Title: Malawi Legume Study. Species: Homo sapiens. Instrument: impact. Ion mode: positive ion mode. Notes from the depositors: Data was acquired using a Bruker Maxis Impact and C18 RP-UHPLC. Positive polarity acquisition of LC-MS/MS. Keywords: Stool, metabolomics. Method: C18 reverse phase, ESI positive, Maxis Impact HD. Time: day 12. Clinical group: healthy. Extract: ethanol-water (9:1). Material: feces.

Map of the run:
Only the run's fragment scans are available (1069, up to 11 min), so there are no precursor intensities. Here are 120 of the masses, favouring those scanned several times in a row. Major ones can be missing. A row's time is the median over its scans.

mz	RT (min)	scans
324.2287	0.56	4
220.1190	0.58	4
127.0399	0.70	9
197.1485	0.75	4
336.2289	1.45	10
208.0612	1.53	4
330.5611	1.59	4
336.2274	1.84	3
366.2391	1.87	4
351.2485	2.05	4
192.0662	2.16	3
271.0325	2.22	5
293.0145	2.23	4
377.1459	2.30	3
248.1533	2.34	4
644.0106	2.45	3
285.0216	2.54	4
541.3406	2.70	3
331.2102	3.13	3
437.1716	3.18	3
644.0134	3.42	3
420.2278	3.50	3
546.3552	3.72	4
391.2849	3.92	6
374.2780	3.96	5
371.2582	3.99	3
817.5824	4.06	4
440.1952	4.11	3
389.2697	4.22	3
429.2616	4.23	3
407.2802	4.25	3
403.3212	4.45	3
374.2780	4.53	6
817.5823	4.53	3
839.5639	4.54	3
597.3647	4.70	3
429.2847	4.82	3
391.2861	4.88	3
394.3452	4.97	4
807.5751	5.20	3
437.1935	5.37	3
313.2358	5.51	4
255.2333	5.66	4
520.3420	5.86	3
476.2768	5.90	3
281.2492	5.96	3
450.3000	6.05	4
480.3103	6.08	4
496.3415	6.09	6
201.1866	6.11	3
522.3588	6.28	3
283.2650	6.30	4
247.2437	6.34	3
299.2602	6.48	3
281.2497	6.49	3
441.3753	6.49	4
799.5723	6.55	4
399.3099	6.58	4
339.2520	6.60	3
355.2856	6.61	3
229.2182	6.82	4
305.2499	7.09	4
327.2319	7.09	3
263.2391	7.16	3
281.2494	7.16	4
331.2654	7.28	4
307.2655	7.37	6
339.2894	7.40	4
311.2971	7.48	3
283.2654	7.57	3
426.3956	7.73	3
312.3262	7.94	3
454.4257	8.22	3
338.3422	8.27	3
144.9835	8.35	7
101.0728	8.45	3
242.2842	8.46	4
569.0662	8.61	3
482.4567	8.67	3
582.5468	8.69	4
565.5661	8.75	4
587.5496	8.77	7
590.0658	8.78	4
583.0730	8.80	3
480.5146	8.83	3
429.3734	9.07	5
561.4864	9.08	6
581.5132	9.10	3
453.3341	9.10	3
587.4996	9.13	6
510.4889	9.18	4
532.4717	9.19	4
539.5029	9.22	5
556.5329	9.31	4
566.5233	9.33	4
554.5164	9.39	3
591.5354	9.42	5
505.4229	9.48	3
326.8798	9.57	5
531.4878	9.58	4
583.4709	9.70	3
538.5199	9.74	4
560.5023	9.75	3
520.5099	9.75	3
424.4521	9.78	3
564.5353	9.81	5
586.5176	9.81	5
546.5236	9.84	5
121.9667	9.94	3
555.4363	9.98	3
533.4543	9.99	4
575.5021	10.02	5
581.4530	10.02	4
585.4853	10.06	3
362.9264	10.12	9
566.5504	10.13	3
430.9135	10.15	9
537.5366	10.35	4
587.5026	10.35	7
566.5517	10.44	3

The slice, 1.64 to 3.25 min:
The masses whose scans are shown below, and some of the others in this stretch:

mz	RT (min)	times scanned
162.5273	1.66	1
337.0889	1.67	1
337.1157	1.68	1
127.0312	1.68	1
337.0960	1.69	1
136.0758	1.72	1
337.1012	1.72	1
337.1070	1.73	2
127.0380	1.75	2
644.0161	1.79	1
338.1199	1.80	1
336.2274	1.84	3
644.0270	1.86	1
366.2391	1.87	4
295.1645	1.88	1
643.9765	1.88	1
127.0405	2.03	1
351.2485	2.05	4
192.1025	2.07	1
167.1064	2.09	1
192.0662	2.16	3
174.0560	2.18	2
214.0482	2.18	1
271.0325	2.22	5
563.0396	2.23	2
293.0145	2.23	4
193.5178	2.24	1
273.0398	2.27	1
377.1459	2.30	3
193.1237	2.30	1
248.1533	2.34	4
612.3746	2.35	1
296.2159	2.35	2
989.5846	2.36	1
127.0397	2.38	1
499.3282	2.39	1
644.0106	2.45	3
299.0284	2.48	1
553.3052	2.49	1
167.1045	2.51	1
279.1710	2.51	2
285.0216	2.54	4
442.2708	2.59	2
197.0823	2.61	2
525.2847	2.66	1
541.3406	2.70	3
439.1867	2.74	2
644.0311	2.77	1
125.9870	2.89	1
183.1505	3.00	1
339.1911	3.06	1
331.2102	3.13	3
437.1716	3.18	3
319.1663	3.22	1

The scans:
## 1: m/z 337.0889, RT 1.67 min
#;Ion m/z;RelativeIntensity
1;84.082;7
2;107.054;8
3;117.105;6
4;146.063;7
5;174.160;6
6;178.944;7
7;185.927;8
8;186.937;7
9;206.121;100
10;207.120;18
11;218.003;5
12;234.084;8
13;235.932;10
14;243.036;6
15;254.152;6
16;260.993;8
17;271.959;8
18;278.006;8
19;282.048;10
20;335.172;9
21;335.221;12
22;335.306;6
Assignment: By mass alone: 117.105 C5H13N2O+, 84.082 C5H10N+.

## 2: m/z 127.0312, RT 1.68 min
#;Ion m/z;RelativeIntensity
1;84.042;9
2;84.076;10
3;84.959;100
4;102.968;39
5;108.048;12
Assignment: Likely inorganic or metal-containing ion. This scan alone may not settle the call.

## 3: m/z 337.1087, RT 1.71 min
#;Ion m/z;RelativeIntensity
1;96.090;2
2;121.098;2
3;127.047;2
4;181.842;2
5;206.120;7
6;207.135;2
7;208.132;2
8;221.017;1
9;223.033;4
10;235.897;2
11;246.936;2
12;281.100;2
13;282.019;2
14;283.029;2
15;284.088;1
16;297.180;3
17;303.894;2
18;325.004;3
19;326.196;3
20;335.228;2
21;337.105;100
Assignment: Ion formula probably C18H18NaO5+. This ion alone may not settle the call.

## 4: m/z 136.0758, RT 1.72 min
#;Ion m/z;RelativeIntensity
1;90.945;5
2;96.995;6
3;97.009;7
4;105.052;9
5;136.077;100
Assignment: Ion formula probably C8H10NO+.

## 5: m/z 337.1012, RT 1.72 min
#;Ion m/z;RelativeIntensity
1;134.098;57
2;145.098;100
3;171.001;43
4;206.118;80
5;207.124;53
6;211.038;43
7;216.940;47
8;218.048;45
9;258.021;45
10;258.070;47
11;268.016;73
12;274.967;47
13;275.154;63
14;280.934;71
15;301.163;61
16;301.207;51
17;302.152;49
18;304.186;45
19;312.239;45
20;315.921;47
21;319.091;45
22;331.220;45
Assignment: Ion formula probably C19H17N2O2S+. This scan alone may not settle the call.

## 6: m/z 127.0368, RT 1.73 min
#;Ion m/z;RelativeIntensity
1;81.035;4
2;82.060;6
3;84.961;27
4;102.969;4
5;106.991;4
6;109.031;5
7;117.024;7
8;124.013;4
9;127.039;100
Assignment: Likely inorganic or metal-containing ion.

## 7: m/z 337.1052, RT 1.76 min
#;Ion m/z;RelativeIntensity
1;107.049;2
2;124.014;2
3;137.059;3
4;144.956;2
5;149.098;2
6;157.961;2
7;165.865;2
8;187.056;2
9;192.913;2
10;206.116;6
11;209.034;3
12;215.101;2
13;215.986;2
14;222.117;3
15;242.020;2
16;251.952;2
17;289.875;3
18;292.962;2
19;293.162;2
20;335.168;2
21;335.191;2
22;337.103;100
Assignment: Ion formula C18H18NaO5+; adduct and structure open. This ion alone may not settle the call.

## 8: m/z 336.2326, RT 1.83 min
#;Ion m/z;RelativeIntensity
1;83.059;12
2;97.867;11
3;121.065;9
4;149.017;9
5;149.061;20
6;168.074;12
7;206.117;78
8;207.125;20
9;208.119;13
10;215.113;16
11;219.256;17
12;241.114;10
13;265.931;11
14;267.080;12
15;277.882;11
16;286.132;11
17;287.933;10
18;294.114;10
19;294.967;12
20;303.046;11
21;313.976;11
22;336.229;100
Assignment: Ion formula probably C18H30N3O3+. This scan alone may not settle the call.

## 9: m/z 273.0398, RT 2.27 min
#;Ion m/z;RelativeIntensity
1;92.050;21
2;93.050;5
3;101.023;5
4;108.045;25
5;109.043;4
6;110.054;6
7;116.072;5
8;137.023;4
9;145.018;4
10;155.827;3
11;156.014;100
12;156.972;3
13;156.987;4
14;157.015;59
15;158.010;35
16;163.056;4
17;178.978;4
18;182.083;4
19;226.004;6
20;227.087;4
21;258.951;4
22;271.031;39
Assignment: Likely formula C10H12N2O3S2 ([M+H]+, ion C10H13N2O3S2+). Likely class: Benzene and substituted derivatives.
Structure candidates for C10H12N2O3S2 [M+H]+, most likely first: Nc1ccc(S(=O)(=O)NC2CCSC2=O)cc1 (in silico) (0.18); none of these (0.82)
Assigned peaks: 182.083 C9H12NO3+ (CHNS2 lost); 158.010 C6H8NS2+; 157.015 C7H9S2+; 156.014 C6H6NO2S+; 116.072 C5H10NO2+; 108.045 C6H6NO+; 101.023 C4H5O3+; 93.050 C2H9N2S+; 92.050 C6H6N+

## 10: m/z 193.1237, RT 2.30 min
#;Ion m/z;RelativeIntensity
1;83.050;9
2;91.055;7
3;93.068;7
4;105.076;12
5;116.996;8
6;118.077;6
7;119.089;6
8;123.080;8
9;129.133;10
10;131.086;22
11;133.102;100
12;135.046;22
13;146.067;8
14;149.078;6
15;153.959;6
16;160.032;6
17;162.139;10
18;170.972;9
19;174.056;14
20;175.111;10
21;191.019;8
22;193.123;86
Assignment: Likely formula C12H16O2 ([M+H]+, ion C12H17O2+).
Structure candidates for C12H16O2 [M+H]+, most likely first: CC(=O)OC1CC2CC1C1CC=CC21 (0.14); 8-tricyclo[5.2.1.02,6]dec-4-enyl acetate, CC(=O)OC1CC2CC1C1C=CCC21 (0.14); 3-tetracyclo[4.4.0.02,10.04,8]decanyl acetate, CC(=O)OC1C2CC3CC2CC2C3C21 (0.10); none of these (0.62)
Assigned peaks: 193.123 C12H17O2+ precursor; 175.111 C12H15O+ (H2O lost); 135.046 C8H7O2+ (C4H10 lost); 133.102 C10H13+ (C2H4O2 lost); 131.086 C10H11+ (C2H6O2 lost); 123.080 C8H11O+ (C4H6O lost); 91.055 C7H7+; 83.050 C5H7O+

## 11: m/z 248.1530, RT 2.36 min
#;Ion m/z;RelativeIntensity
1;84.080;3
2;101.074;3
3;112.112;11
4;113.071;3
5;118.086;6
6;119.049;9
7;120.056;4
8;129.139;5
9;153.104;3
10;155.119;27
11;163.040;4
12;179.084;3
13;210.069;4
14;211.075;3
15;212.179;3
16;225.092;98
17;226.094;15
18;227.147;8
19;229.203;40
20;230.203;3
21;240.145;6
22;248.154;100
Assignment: Ion formula probably C11H22NO5+. This scan alone may not settle the call. Much of the strong signal is not assigned to this ion.

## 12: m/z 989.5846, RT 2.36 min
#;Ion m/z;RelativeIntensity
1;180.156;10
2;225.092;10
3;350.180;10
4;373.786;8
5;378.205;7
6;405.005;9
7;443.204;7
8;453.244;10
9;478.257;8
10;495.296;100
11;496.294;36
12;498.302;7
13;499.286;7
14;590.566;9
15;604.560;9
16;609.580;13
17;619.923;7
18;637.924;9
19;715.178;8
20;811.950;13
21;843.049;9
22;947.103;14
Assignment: Ion formula probably C54H85O16+.
Assigned peaks: 609.580 C39H77O4+; 499.286 C33H39O4+; 453.244 C31H33O3+; 225.092 C15H13O2+

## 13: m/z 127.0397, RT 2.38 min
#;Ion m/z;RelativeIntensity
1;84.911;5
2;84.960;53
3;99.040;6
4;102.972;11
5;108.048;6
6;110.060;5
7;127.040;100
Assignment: Ion formula probably C6H7O3+. This scan alone may not settle the call.

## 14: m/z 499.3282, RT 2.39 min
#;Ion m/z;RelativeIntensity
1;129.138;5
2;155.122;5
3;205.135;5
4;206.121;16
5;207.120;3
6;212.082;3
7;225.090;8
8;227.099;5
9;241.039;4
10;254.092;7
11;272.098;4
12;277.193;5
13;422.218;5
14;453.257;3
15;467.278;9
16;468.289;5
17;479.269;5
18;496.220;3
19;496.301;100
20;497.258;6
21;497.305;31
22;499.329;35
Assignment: Ion formula probably C28H43N4O4+. This scan alone may not settle the call.

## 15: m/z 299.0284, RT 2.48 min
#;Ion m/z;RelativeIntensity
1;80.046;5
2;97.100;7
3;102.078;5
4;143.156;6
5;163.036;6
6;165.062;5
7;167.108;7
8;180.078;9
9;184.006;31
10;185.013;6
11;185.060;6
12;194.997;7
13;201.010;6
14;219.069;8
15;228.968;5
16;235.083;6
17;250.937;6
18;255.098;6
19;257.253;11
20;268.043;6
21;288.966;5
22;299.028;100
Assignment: Ion formula probably C10H11N4O3S2+. This scan alone may not settle the call.

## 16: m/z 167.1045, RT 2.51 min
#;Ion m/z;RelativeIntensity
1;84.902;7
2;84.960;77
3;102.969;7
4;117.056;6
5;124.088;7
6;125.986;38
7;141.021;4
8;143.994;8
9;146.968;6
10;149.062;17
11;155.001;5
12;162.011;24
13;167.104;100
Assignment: Likely inorganic or metal-containing ion. This scan alone may not settle the call.

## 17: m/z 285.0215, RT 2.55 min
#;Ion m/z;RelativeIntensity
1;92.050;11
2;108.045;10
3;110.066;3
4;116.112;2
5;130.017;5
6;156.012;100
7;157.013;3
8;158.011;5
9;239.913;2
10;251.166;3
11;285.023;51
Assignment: Likely Sulfachloropyridazine, Nc1ccc(S(=O)(=O)Nc2ccc(Cl)nn2)cc1 (C10H9ClN4O2S, [M+H]+). Likely class: Benzene and substituted derivatives.
Structure candidates for C10H9ClN4O2S [M+H]+, most likely first: Sulfachloropyridazine, Nc1ccc(S(=O)(=O)Nc2ccc(Cl)nn2)cc1 (0.88); Sulfaclozine, Nc1ccc(S(=O)(=O)Nc2cncc(Cl)n2)cc1 (0.04); none of these (0.08)
Assigned peaks: 285.023 C10H10ClN4O2S+ precursor; 158.011 C5H5ClN3O+; 156.012 C6H6NO2S+ (*S(=O)(=O)c1ccc(N)cc1); 130.017 C4H5ClN3+ (*Nc1ccc(Cl)nn1); 108.045 C6H6NO+; 92.050 C6H6N+ (*c1ccc(N)cc1)

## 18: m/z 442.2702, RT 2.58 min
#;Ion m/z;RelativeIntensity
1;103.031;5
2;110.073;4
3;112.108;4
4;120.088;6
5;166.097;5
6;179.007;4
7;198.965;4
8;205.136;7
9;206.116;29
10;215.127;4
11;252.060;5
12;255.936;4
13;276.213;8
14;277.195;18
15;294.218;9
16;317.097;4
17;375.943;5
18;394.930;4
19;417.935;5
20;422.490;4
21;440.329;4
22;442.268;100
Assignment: Ion formula probably C25H36N3O4+. This scan alone may not settle the call.
Assigned peaks: 442.268 C25H36N3O4+ precursor; 294.218 C16H28N3O2+; 206.116 C7H16N3O4+; 205.136 C12H17N2O+; 166.097 C8H12N3O+

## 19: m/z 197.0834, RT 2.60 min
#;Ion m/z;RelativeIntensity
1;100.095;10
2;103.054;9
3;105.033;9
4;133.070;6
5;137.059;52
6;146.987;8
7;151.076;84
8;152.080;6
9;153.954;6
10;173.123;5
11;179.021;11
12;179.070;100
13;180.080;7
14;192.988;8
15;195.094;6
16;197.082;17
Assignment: [M+H]+ of C10H12O4; best candidate, uncertain: 4Hydroxy3MEthoxyPhenylPropionic acid, COc1cc(CCC(=O)O)ccc1O.
Structure candidates for C10H12O4 [M+H]+, most likely first: 4Hydroxy3MEthoxyPhenylPropionic acid, COc1cc(CCC(=O)O)ccc1O (0.56); COc1ccc(CCC(=O)O)cc1O (0.07); none of these (0.37)
Assigned peaks: 197.082 C10H13O4+ precursor; 179.070 C10H11O3+ (H2O lost); 151.076 C9H11O2+ (CH2O2 lost); 137.059 C8H9O2+ (C2H4O2 lost); 105.033 C7H5O+ (C3H8O3 lost); 103.054 C8H7+ (C2H6O4 lost)

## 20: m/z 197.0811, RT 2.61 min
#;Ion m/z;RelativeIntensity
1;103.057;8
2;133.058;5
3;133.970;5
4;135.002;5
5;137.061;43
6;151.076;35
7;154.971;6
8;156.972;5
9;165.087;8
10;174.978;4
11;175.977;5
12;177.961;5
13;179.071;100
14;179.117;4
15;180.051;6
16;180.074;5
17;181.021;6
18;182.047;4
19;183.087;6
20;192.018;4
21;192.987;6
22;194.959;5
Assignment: [M+H]+ of C10H12O4; best candidate, uncertain: Xanthoxylin, COc1cc(O)c(C(C)=O)c(OC)c1.
Structure candidates for C10H12O4 [M+H]+, most likely first: Xanthoxylin, COc1cc(O)c(C(C)=O)c(OC)c1 (0.56); 2',6'-Dimethoxy-4'-hydroxyacetophenone, COc1cc(O)cc(OC)c1C(C)=O (0.05); CC1C(O)C2OC1C1C(=O)CC(=O)C21 (0.05); none of these (0.34)
Assigned peaks: 179.071 C10H11O3+ (H2O lost); 151.076 C9H11O2+ (CH2O2 lost); 137.061 C8H9O2+ (C2H4O2 lost)

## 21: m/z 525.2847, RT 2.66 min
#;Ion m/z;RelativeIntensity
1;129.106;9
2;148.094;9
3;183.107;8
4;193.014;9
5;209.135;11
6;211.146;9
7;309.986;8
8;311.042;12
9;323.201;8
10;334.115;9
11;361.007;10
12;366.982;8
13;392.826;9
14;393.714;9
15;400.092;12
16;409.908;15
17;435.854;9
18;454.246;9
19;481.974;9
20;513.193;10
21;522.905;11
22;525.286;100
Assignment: Ion formula probably C22H46NaO12+. This ion alone may not settle the call.

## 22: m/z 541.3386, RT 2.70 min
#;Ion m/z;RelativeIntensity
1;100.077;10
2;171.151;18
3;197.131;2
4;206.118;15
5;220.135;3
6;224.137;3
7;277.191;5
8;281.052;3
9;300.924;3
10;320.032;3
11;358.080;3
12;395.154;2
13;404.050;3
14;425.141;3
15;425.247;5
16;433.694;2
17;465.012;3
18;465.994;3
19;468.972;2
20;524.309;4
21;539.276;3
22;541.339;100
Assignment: Ion formula probably C30H45N4O5+. This scan alone may not settle the call.
Assigned peaks: 541.339 C30H45N4O5+ precursor; 524.309 C30H42N3O5+ (NH3 lost); 425.247 C25H33N2O4+; 220.135 C13H18NO2+; 206.118 C12H16NO2+; 197.131 C10H17N2O2+; 171.151 C9H19N2O+; 100.077 C5H10NO+

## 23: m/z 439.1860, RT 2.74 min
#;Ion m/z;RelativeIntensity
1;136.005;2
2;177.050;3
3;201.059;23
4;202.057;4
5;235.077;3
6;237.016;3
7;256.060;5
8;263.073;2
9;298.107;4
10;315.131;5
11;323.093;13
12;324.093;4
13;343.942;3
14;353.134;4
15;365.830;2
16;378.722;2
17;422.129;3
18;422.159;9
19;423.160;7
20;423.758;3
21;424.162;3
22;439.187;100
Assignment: Ion formula probably C24H27N2O6+. This scan alone may not settle the call.
Assigned peaks: 439.187 C24H27N2O6+ precursor; 423.160 C23H23N2O6+ (CH4 lost); 422.159 C24H24NO6+ (NH3 lost); 353.134 C23H17N2O2+; 323.093 C19H15O5+; 298.107 C17H16NO4+; 263.073 C17H11O3+; 256.060 C14H10NO4+; 237.016 C9H5N2O6+; 235.077 C16H11O2+; 177.050 C5H9N2O5+

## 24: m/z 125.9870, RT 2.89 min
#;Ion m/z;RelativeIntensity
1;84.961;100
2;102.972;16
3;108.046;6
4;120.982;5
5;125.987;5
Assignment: Likely calcium adduct ion: CaC3H4NO2+.

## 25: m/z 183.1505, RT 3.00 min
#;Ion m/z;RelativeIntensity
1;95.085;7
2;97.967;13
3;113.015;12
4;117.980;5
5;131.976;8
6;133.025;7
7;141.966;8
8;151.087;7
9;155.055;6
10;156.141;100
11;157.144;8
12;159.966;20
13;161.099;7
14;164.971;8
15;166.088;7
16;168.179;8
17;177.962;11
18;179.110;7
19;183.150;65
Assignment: Likely formula C10H18N2O ([M+H]+, ion C10H19N2O+). This scan alone may not settle the call.
Assigned peaks: 183.150 C10H19N2O+ precursor; 156.141 C9H18NO+ (HCN lost); 95.085 C7H11+ (C3H8N2O lost)

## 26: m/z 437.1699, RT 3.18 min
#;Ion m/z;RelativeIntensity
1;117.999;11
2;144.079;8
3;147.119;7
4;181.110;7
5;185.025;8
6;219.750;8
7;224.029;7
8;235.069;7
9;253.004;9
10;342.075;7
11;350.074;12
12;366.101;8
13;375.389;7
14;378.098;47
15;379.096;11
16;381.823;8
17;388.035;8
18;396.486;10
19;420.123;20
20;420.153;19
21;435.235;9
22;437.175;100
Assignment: Ion formula probably C24H25N2O6+. This scan alone may not settle the call.

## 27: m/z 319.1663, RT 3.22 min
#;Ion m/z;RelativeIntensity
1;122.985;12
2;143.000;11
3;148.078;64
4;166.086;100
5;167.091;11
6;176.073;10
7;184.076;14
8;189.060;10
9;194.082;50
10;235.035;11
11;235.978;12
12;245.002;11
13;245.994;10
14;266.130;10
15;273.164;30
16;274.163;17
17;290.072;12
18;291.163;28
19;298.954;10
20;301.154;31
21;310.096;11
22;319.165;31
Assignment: Likely formula C17H22N2O4 ([M+H]+, ion C17H23N2O4+). This scan alone may not settle the call.
Assigned peaks: 319.165 C17H23N2O4+ precursor; 301.154 C17H21N2O3+ (H2O lost); 273.164 C16H21N2O2+ (CH2O2 lost); 194.082 C10H12NO3+; 184.076 C12H10NO+; 176.073 C10H10NO2+; 166.086 C9H12NO2+; 148.078 C9H10NO+

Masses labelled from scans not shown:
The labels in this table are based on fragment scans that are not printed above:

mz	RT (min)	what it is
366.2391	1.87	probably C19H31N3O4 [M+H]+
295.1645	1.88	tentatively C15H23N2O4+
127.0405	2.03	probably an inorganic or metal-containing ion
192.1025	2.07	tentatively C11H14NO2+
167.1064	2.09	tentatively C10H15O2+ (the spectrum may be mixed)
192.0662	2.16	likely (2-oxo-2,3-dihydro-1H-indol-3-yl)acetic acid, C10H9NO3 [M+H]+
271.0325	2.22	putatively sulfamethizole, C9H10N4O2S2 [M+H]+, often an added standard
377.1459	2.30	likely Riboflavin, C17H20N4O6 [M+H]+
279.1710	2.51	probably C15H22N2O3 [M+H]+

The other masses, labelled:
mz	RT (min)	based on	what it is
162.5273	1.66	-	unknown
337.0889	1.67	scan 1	unknown
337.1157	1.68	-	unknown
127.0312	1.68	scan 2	probably an inorganic or metal-containing ion
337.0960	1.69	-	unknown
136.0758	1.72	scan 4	tentatively C8H10NO+
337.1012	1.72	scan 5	tentatively C19H17N2O2S+
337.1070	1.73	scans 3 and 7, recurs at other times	tentatively C18H18NaO5+ (perhaps background, or a peak's tail)
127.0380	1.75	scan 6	probably an inorganic or metal-containing ion
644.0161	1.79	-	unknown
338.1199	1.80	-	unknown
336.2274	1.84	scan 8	tentatively C18H30N3O3+
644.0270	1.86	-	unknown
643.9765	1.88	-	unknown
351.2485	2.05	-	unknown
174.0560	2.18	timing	probably [M+H-H2O]+ of the molecule that gives 192.0662 (likely (2-oxo-2,3-dihydro-1H-indol-3-yl)acetic acid)
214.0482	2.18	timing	probably [M+Na]+ of the molecule that gives 192.0662 (likely (2-oxo-2,3-dihydro-1H-indol-3-yl)acetic acid)
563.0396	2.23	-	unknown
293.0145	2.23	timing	probably [M+Na]+ of the molecule that gives 271.0325 (putatively sulfamethizole), often an added standard
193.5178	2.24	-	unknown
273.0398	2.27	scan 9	probably C10H12N2O3S2 [M+H]+
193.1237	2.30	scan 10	probably C12H16O2 [M+H]+
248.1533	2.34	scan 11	tentatively C11H22NO5+ (the spectrum may be mixed)
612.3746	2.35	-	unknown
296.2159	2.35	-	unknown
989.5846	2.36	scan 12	tentatively C54H85O16+
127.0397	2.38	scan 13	tentatively C6H7O3+
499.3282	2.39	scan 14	tentatively C28H43N4O4+
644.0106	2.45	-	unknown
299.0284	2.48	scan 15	tentatively C10H11N4O3S2+
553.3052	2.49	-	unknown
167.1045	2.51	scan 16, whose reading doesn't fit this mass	unknown
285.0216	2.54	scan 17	likely Sulfachloropyridazine, C10H9ClN4O2S [M+H]+, often an added standard
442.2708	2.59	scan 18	tentatively C25H36N3O4+
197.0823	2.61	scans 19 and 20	tentatively 4Hydroxy3MEthoxyPhenylPropionic acid, C10H12O4 [M+H]+
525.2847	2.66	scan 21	tentatively C22H46NaO12+
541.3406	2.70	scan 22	tentatively C30H45N4O5+
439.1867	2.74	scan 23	tentatively C24H27N2O6+
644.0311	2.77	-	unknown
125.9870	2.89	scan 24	probably a calcium adduct ion
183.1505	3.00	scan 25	probably C10H18N2O [M+H]+
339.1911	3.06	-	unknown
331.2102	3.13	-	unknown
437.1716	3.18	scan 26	tentatively C24H25N2O6+
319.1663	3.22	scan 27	probably C17H22N2O4 [M+H]+

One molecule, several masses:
- At 2.16 min, 3 masses probably come from one molecule, likely (2-oxo-2,3-dihydro-1H-indol-3-yl)acetic acid (C10H9NO3): 192.0662 [M+H]+, 214.0482 [M+Na]+ and 174.0560 [M+H-H2O]+.
- At 2.22 min, 2 masses probably come from one molecule, putatively sulfamethizole (C9H10N4O2S2), often an added standard: 271.0325 [M+H]+ and 293.0145 [M+Na]+.